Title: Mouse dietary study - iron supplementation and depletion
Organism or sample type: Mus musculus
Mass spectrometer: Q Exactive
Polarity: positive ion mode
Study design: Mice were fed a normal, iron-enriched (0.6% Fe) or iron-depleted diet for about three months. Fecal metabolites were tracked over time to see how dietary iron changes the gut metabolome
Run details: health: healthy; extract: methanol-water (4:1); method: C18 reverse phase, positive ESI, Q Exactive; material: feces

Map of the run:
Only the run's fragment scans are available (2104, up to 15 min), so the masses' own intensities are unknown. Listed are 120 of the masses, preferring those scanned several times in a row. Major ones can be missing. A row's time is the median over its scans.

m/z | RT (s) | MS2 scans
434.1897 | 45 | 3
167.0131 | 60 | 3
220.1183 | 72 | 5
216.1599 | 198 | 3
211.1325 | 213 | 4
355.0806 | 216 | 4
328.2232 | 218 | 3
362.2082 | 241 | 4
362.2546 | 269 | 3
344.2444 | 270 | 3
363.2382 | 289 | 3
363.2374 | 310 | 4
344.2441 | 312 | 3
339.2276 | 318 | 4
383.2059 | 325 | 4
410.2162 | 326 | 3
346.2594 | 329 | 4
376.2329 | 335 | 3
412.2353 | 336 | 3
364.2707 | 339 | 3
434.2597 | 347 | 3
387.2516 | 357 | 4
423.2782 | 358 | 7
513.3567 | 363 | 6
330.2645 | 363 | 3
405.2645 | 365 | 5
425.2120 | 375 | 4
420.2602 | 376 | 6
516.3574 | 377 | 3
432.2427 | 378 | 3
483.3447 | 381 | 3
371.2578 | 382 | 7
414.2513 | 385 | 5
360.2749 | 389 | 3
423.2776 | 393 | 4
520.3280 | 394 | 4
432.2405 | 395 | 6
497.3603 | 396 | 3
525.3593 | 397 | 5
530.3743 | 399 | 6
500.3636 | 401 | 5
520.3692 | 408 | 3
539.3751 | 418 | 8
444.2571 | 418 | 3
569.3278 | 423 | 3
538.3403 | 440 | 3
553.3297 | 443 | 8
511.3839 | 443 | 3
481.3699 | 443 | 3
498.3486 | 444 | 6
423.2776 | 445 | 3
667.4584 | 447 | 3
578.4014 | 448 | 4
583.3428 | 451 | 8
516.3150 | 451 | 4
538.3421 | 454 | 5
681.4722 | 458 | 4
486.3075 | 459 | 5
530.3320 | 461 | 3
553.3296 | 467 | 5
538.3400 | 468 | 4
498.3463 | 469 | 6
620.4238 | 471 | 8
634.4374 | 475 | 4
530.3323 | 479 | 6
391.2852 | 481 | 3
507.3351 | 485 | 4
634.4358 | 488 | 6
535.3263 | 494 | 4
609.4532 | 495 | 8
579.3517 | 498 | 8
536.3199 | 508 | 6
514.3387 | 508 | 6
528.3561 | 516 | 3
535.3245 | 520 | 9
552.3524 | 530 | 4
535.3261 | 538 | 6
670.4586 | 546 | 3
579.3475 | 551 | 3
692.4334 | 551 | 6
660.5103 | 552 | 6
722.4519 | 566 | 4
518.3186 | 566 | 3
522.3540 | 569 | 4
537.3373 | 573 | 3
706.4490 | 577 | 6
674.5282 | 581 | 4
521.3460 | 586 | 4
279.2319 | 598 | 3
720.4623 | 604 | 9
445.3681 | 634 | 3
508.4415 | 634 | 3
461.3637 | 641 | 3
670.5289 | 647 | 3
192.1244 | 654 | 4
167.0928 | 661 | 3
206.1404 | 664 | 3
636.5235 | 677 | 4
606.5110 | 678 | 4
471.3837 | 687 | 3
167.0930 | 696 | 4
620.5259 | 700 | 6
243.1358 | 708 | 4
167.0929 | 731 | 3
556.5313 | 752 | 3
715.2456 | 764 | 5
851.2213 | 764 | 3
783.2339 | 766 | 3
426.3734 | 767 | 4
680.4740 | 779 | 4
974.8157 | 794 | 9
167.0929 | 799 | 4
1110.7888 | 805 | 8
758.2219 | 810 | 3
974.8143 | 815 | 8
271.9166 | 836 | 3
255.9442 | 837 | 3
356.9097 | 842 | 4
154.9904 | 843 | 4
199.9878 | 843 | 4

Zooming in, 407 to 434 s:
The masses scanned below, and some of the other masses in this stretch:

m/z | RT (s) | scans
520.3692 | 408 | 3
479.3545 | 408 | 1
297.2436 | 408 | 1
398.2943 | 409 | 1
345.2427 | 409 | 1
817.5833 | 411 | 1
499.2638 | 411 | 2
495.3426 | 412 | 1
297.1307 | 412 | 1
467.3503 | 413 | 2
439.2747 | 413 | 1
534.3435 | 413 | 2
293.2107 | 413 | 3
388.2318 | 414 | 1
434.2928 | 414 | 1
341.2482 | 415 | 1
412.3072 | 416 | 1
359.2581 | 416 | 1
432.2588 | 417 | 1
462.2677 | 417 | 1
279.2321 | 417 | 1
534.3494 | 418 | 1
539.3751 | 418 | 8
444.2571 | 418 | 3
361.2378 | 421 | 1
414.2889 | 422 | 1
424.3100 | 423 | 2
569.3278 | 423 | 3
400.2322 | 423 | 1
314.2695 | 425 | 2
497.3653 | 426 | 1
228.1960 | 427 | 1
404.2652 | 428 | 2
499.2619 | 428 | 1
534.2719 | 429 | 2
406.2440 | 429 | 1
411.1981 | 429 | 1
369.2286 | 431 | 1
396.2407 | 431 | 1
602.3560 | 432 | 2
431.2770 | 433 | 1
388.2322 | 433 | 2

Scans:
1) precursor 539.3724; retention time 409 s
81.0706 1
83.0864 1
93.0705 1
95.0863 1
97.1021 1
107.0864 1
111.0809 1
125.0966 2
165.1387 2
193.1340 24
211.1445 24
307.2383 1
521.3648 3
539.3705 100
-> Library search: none. Tentative formulas, best first: C26H55N2O7S+ 0.24. Losses from the precursor: H2O to 521.3648. By mass alone: 165.1387 C10H17N2+, 125.0966 C8H13O+, 97.1021 C7H13+.

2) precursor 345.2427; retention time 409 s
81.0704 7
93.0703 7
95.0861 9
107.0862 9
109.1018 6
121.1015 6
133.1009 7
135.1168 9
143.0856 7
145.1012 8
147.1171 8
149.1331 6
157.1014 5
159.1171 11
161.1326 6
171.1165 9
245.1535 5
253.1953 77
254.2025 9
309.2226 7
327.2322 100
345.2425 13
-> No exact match. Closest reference: androstanedione, CC12CCC3C(CCC4CC(=O)CCC43C)C1CCC2=O ([M+H]+ 289.2162), shifted by +56.0262 (+C3H4O). Ion C22H33O3+, neutral C22H32O3. The link is tentative.
Assigned peaks: 345.2425 = precursor; 327.2322 = C22H31O2+ loss of H2O; 309.2226 = C22H29O+ loss of 2 H2O; 253.1953 = C19H25+ loss of C3H8O3; 245.1535 = C16H21O2+; 171.1165 = C13H15+; 161.1326 = C12H17+; 159.1171 = C12H15+; 157.1014 = C12H13+; 149.1331 = C11H17+; 147.1171 = C11H15+; 145.1012 = C11H13+; 135.1168 = C10H15+; 133.1009 = C10H13+; 121.1015 = C9H13+; 109.1018 = C8H13+; 107.0862 = C8H11+; 95.0861 = C7H11+; 93.0703 = C7H9+; 81.0704 = C6H9+

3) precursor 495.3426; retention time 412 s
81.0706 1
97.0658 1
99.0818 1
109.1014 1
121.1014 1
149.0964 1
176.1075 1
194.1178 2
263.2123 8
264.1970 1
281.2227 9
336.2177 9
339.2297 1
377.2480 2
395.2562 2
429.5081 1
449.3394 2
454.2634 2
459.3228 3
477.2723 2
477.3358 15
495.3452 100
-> Tentative composition C27H47N2O6+. (p = 0.73).
Assigned peaks: 495.3452 = precursor; 477.3358 = C27H45N2O5+ loss of H2O; 459.3228 = C27H43N2O4+ loss of 2 H2O; 449.3394 = C26H45N2O4+ loss of CH2O2; 395.2562 = C21H35N2O5+; 377.2480 = C26H33O2+; 339.2297 = C18H31N2O4+; 336.2177 = C19H30NO4+; 281.2227 = C16H29N2O2+; 264.1970 = C16H26NO2+; 263.2123 = C16H27N2O+; 194.1178 = C11H16NO2+; 176.1075 = C11H14NO+; 149.0964 = C10H13O+; 121.1014 = C9H13+; 109.1014 = C8H13+; 99.0818 = C6H11O+; 97.0658 = C6H9O+; 81.0706 = C6H9+

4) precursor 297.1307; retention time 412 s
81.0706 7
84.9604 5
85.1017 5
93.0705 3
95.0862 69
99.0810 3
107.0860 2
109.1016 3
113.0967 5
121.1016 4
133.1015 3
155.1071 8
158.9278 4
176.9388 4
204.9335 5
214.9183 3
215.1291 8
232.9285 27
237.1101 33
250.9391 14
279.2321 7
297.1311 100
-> C13H22NaO6+; most likely C13H22O6 as [M+Na]+. No structure assigned. (p = 0.95).
Assigned peaks: 297.1311 = precursor; 237.1101 = C11H18NaO4+ loss of C2H4O2; 215.1291 = C11H19O4+ loss of C2H3NaO2; 155.1071 = C9H15O2+; 121.1016 = C9H13+; 113.0967 = C7H13O+; 109.1016 = C8H13+; 95.0862 = C7H11+; 93.0705 = C7H9+; 85.1017 = C6H13+; 81.0706 = C6H9+
Ranked candidates for C13H22O6 [M+Na]+: 0.14 2,2-bis(acetyloxymethyl)pentyl acetate, CCCC(COC(C)=O)(COC(C)=O)COC(C)=O; 0.06 4,7-diacetyloxyheptyl acetate, CC(=O)OCCCC(CCCOC(C)=O)OC(C)=O; 0.06 (3,5-diacetyloxy-2,4-dimethylpentyl) acetate, CC(=O)OCC(C)C(OC(C)=O)C(C)COC(C)=O; 0.06 CCCCC(OC(C)=O)C(COC(C)=O)OC(C)=O (in silico); 0.68 other

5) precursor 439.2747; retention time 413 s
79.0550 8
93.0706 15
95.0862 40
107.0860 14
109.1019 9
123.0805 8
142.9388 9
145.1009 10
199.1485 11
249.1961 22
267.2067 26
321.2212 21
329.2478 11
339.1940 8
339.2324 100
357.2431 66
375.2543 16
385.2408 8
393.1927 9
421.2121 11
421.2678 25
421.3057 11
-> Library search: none. Tentative formulas, best first: C22H39N4O3S+ 0.24. By mass alone: 109.1019 C8H13+, 107.0860 C8H11+, 95.0862 C7H11+, 93.0706 C7H9+, 79.0550 C6H7+.

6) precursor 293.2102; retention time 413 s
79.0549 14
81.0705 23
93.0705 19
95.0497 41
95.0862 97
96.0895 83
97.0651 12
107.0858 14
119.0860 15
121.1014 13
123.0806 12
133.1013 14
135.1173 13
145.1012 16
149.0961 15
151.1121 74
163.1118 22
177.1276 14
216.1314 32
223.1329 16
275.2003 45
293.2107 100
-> Tentative composition C18H29O3+. (p = 0.89).
Assigned peaks: 293.2107 = precursor; 275.2003 = C18H27O2+ loss of H2O; 223.1329 = C13H19O3+ loss of C5H10; 177.1276 = C12H17O+; 163.1118 = C11H15O+; 151.1121 = C10H15O+; 149.0961 = C10H13O+; 145.1012 = C11H13+; 135.1173 = C10H15+; 133.1013 = C10H13+; 123.0806 = C8H11O+; 121.1014 = C9H13+; 119.0860 = C9H11+; 107.0858 = C8H11+; 97.0651 = C6H9O+; 95.0862 = C7H11+; 95.0497 = C6H7O+; 93.0705 = C7H9+; 81.0705 = C6H9+; 79.0549 = C6H7+

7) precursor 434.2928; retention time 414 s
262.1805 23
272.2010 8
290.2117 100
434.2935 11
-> The ion is C25H40NO5+. (p = 0.92).
Assigned peaks: 434.2935 = precursor; 290.2117 = C18H28NO2+; 272.2010 = C18H26NO+; 262.1805 = C16H24NO2+

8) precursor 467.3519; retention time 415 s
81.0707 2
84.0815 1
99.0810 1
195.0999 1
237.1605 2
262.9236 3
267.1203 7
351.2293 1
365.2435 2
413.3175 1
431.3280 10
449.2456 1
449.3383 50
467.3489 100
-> Tentative composition C26H47N2O5+. (p = 0.52).
Assigned peaks: 467.3489 = precursor; 449.3383 = C26H45N2O4+ loss of H2O; 431.3280 = C26H43N2O3+ loss of 2 H2O; 237.1605 = C13H21N2O2+

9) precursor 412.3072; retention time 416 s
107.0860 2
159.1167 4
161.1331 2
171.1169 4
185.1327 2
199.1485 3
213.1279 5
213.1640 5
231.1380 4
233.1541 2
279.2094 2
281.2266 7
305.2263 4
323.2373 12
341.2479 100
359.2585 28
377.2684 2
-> Tentatively Norcholic acid, CC(CC(=O)O)C1CCC2C3C(O)CC4CC(O)CCC4(C)C3CC(O)C12C (C23H38O5, [M+NH4]+). (p = 0.53).
Assigned peaks: 359.2585 = C23H35O3+ loss of 2 H2O + NH3; 341.2479 = C23H33O2+; 323.2373 = C23H31O+; 281.2266 = C21H29+; 213.1640 = C16H21+; 213.1279 = C15H17O+
Ranked candidates for C23H38O5 [M+NH4]+: 0.53 Norcholic acid, CC(CC(=O)O)C1CCC2C3C(O)CC4CC(O)CCC4(C)C3CC(O)C12C; 0.08 CC(CCC(=O)O)C1CCC2C1C(O)CC1C2C(O)CC2CC(O)CCC21C; 0.05 CC(CCC(=O)O)C1CCC2C3C(O)CC4CC(O)CCC4C3CC(O)C12C; 0.04 Noravicholic acid, CC(CC(=O)O)C1C(O)CC2C3C(O)CC4CC(O)CCC4(C)C3CCC21C; 0.04 CC(CCC(=O)O)C1C(O)CC2C1CCC1C2C(O)CC2CC(O)CCC21C; 0.26 other

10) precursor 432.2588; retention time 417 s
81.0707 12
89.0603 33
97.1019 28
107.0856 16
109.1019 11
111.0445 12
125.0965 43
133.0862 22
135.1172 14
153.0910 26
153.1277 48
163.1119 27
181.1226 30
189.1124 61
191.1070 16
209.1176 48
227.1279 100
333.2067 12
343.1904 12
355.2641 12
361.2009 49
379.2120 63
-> Tentative composition C21H38NO8+. Another ion of the same compound would help confirm this. (p = 0.53).
Assigned peaks: 379.2120 = C21H31O6+ loss of 2 H2O + NH3; 361.2009 = C21H29O5+; 343.1904 = C21H27O4+; 333.2067 = C20H29O4+; 227.1279 = C12H19O4+; 209.1176 = C12H17O3+; 191.1070 = C12H15O2+; 189.1124 = C9H17O4+; 181.1226 = C11H17O2+; 163.1119 = C11H15O+; 153.1277 = C10H17O+; 153.0910 = C9H13O2+; 135.1172 = C10H15+; 133.0862 = C6H13O3+; 125.0965 = C8H13O+; 111.0445 = C6H7O2+; 109.1019 = C8H13+; 107.0856 = C8H11+; 97.1019 = C7H13+; 89.0603 = C4H9O2+; 81.0707 = C6H9+

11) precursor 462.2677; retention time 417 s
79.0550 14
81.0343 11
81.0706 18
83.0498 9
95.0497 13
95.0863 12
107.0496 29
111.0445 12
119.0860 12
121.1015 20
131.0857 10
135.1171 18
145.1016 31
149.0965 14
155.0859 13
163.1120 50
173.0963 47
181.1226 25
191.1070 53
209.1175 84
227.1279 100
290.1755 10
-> Tentative composition C22H40NO9+. Another ion of the same compound would help confirm this. (p = 0.73).
Assigned peaks: 227.1279 = C12H19O4+; 209.1175 = C12H17O3+; 191.1070 = C12H15O2+; 181.1226 = C11H17O2+; 173.0963 = C12H13O+; 163.1120 = C11H15O+; 155.0859 = C12H11+; 149.0965 = C10H13O+; 145.1016 = C11H13+; 135.1171 = C10H15+; 131.0857 = C10H11+; 121.1015 = C9H13+; 119.0860 = C9H11+; 111.0445 = C6H7O2+; 107.0496 = C7H7O+; 95.0863 = C7H11+; 95.0497 = C6H7O+; 83.0498 = C5H7O+; 81.0706 = C6H9+; 81.0343 = C5H5O+; 79.0550 = C6H7+

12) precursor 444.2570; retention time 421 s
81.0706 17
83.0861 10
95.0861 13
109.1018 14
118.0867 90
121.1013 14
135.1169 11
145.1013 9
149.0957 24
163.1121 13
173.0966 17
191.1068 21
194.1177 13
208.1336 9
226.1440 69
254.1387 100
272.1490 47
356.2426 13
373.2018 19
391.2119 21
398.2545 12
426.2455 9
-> C22H38NO8+; most likely C22H37NO8 as [M+H]+. No structure assigned. (p = 0.72).
Assigned peaks: 398.2545 = C21H36NO6+ loss of CH2O2; 391.2119 = C22H31O6+ loss of 2 H2O + NH3; 373.2018 = C22H29O5+; 272.1490 = C13H22NO5+; 254.1387 = C13H20NO4+; 226.1440 = C12H20NO3+; 208.1336 = C12H18NO2+; 194.1177 = C11H16NO2+; 191.1068 = C12H15O2+; 173.0966 = C12H13O+; 163.1121 = C11H15O+; 149.0957 = C10H13O+; 145.1013 = C11H13+; 135.1169 = C10H15+; 121.1013 = C9H13+; 118.0867 = C5H12NO2+; 109.1018 = C8H13+; 95.0861 = C7H11+; 83.0861 = C6H11+; 81.0706 = C6H9+

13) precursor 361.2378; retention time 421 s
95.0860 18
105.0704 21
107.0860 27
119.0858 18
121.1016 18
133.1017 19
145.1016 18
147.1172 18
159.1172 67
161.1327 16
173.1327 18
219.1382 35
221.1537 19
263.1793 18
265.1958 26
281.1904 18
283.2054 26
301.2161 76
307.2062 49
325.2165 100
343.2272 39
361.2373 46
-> The ion is C22H33O4+. (p = 0.99).
Assigned peaks: 361.2373 = precursor; 343.2272 = C22H31O3+ loss of H2O; 325.2165 = C22H29O2+ loss of 2 H2O; 307.2062 = C22H27O+ loss of 3 H2O; 301.2161 = C20H29O2+ loss of C2H4O2; 283.2054 = C20H27O+ loss of C2H6O3; 281.1904 = C20H25O+; 265.1958 = C20H25+; 263.1793 = C20H23+; 221.1537 = C14H21O2+; 219.1382 = C14H19O2+; 173.1327 = C13H17+; 161.1327 = C12H17+; 159.1172 = C12H15+; 147.1172 = C11H15+; 145.1016 = C11H13+; 133.1017 = C10H13+; 121.1016 = C9H13+; 119.0858 = C9H11+; 107.0860 = C8H11+; 105.0704 = C8H9+; 95.0860 = C7H11+

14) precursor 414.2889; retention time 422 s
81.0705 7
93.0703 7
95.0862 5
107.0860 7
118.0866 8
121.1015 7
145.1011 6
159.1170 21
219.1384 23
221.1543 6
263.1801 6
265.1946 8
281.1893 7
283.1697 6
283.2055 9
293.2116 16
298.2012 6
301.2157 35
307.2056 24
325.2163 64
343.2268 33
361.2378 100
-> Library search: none. No formula scored well. By mass alone: 159.1170 C12H15+, 145.1011 C11H13+, 121.1015 C9H13+, 118.0866 C5H12NO2+, 107.0860 C8H11+, 95.0862 C7H11+, 93.0703 C7H9+, 81.0705 C6H9+.

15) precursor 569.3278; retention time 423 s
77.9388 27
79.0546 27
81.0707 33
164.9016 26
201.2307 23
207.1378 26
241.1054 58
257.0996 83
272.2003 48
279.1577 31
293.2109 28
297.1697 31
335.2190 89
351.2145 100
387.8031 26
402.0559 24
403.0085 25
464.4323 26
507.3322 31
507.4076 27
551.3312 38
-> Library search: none. No formula scored well. By mass alone: 81.0707 C6H9+, 79.0546 C6H7+.

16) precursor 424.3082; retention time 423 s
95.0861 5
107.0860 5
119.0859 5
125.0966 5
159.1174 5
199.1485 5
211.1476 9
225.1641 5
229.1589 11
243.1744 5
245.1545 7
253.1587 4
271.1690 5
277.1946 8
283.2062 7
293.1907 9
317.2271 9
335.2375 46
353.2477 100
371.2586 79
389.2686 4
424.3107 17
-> Tentatively 3-alpha-7-beta-12-keto, CC(CCC(=O)O)C1CCC2C3C(O)CC4CC(O)CCC4(C)C3CC(=O)C12C (C24H38O5, [M+NH4]+). (p = 0.51).
Assigned peaks: 424.3107 = precursor; 389.2686 = C24H37O4+ loss of H2O + NH3; 371.2586 = C24H35O3+ loss of 2 H2O + NH3; 353.2477 = C24H33O2+; 335.2375 = C24H31O+; 293.1907 = C21H25O+; 229.1589 = C16H21O+; 225.1641 = C17H21+; 199.1485 = C15H19+; 159.1174 = C12H15+; 125.0966 = C8H13O+; 119.0859 = C9H11+; 107.0860 = C8H11+; 95.0861 = C7H11+
Ranked candidates for C24H38O5 [M+NH4]+: 0.51 3-alpha-7-beta-12-keto, CC(CCC(=O)O)C1CCC2C3C(O)CC4CC(O)CCC4(C)C3CC(=O)C12C; 0.04 CC(CCC(=O)O)C1CCC2C3CC(O)C4CC(O)CCC4(C)C3CC(=O)C12C; 0.45 other

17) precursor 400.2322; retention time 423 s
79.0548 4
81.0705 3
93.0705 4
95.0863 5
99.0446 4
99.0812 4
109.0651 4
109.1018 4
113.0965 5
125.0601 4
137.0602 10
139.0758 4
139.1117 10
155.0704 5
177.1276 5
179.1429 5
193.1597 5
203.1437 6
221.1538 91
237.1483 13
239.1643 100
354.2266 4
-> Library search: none. Tentative formulas, best first: C20H34NO7+ 0.73. If C20H34NO7+: peaks explained: 239.1643 C14H23O3+, 237.1483 C14H21O3+, 221.1538 C14H21O2+, 203.1437 C14H19O+, 193.1597 C13H21O+, 179.1429 C12H19O+, 177.1276 C12H17O+, 155.0704 C8H11O3+, 139.1117 C9H15O+, 139.0758 C8H11O2+, 137.0602 C8H9O2+, 125.0601 C7H9O2+, 113.0965 C7H13O+, 109.1018 C8H13+, 95.0863 C7H11+, 93.0705 C7H9+.

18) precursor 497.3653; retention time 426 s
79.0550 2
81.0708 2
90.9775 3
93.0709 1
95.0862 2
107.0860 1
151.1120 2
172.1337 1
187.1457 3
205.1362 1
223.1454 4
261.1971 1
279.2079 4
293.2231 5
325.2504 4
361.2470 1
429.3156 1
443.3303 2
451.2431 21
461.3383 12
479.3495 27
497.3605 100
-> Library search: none. No formula scored well. By mass alone: 95.0862 C7H11+, 81.0708 C6H9+, 79.0550 C6H7+.

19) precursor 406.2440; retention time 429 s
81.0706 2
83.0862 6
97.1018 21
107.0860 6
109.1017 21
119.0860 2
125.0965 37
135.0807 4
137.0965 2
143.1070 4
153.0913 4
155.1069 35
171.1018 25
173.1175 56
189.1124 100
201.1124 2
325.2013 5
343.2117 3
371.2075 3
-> C19H36NO8+; most likely C19H32O8 as [M+NH4]+. No structure assigned. (p = 0.97). Class: Fatty Acyls.
Assigned peaks: 325.2013 = C18H29O5+; 189.1124 = C9H17O4+; 173.1175 = C9H17O3+; 171.1018 = C9H15O3+; 155.1069 = C9H15O2+; 125.0965 = C8H13O+; 109.1017 = C8H13+; 107.0860 = C8H11+; 97.1018 = C7H13+; 83.0862 = C6H11+
Ranked candidates for C19H32O8 [M+NH4]+: 0.20 9-(8-carboxyoctanoyloxymethoxy)-9-oxononanoic acid, O=C(O)CCCCCCCC(=O)OCOC(=O)CCCCCCCC(=O)O; 0.03 O=C(O)CCCCCCCC(=O)OC(CCCCCCCC(=O)O)C(=O)O (in silico); 0.77 other

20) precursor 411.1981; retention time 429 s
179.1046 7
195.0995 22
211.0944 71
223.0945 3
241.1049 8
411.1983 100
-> Comes out with scan 19, and together they fit one molecule, C19H32O8, as [M+NH4]+ there and [M+Na]+ here. That would make the ion C19H32NaO8+.
Assigned peaks: 411.1983 = precursor; 241.1049 = C10H18NaO5+; 223.0945 = C10H16NaO4+; 211.0944 = C9H16NaO4+; 195.0995 = C9H16NaO3+; 179.1046 = C9H16NaO2+
Ranked candidates for C19H32O8 [M+Na]+: 0.11 9-(8-carboxyoctanoyloxymethoxy)-9-oxononanoic acid, O=C(O)CCCCCCCC(=O)OCOC(=O)CCCCCCCC(=O)O; 0.89 other

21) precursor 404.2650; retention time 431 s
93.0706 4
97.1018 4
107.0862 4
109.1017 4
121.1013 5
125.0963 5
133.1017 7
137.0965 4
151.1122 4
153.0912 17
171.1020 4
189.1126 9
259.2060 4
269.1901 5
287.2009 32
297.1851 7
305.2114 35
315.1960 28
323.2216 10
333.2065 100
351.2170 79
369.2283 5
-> C20H38NO7+; most likely C20H34O7 as [M+NH4]+. No structure assigned. (p = 0.98).
Assigned peaks: 369.2283 = C20H33O6+ loss of H2O + NH3; 351.2170 = C20H31O5+ loss of 2 H2O + NH3; 333.2065 = C20H29O4+; 323.2216 = C19H31O4+; 315.1960 = C20H27O3+; 305.2114 = C19H29O3+; 287.2009 = C19H27O2+; 269.1901 = C19H25O+; 259.2060 = C18H27O+; 189.1126 = C9H17O4+; 153.0912 = C9H13O2+; 151.1122 = C10H15O+; 137.0965 = C9H13O+; 133.1017 = C10H13+; 125.0963 = C8H13O+; 121.1013 = C9H13+

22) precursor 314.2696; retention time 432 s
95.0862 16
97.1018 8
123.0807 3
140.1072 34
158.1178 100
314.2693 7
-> The ion is C18H36NO3+. (p = 1.00).
Assigned peaks: 314.2693 = precursor; 158.1178 = C8H16NO2+; 140.1072 = C8H14NO+; 97.1018 = C7H13+; 95.0862 = C7H11+

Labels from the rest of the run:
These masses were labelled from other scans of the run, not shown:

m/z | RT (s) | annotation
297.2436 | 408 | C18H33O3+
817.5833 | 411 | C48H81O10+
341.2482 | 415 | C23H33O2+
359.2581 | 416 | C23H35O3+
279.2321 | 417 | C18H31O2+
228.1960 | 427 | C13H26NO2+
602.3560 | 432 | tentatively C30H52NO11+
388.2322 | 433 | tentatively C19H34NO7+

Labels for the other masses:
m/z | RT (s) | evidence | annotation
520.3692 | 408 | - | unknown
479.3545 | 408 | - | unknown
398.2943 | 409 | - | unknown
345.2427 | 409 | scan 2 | probably C22H32O3 [M+H]+
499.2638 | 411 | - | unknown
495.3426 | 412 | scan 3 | tentatively C27H47N2O6+
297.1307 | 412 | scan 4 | probably C13H22O6 [M+Na]+
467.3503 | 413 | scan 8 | tentatively C26H47N2O5+
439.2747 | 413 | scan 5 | unknown
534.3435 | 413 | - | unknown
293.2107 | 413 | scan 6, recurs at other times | tentatively C18H29O3+ (perhaps background, or a peak's tail)
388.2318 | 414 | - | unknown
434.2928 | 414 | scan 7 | C25H40NO5+
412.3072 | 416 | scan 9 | tentatively Norcholic acid, C23H38O5 [M+NH4]+
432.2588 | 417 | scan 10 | tentatively C21H38NO8+
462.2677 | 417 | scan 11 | tentatively C22H40NO9+
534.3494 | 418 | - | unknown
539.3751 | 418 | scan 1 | unknown
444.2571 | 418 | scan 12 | probably C22H37NO8 [M+H]+
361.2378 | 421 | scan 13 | C22H33O4+
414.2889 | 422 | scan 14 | unknown
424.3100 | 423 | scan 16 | tentatively 3-alpha-7-beta-12-keto, C24H38O5 [M+NH4]+
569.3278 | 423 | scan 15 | unknown
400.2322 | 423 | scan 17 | unknown
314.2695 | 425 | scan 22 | C18H36NO3+
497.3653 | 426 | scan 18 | unknown
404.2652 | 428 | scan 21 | probably C20H34O7 [M+NH4]+
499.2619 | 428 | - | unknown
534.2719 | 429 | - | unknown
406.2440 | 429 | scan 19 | probably C19H32O8 [M+NH4]+
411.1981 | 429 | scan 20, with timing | probably [M+Na]+ of the molecule that gives 406.2440 (C19H32O8)
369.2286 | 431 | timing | probably [M+H-H2O]+ of the molecule that gives 404.2652 (C20H34O7)
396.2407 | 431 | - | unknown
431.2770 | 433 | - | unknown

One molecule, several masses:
- At 428 s, 2 masses probably come from one molecule, C20H34O7: 404.2652 [M+NH4]+ and 369.2286 [M+H-H2O]+.
- At 429 s, 2 masses probably come from one molecule, C19H32O8: 406.2440 [M+NH4]+ and 411.1981 [M+Na]+.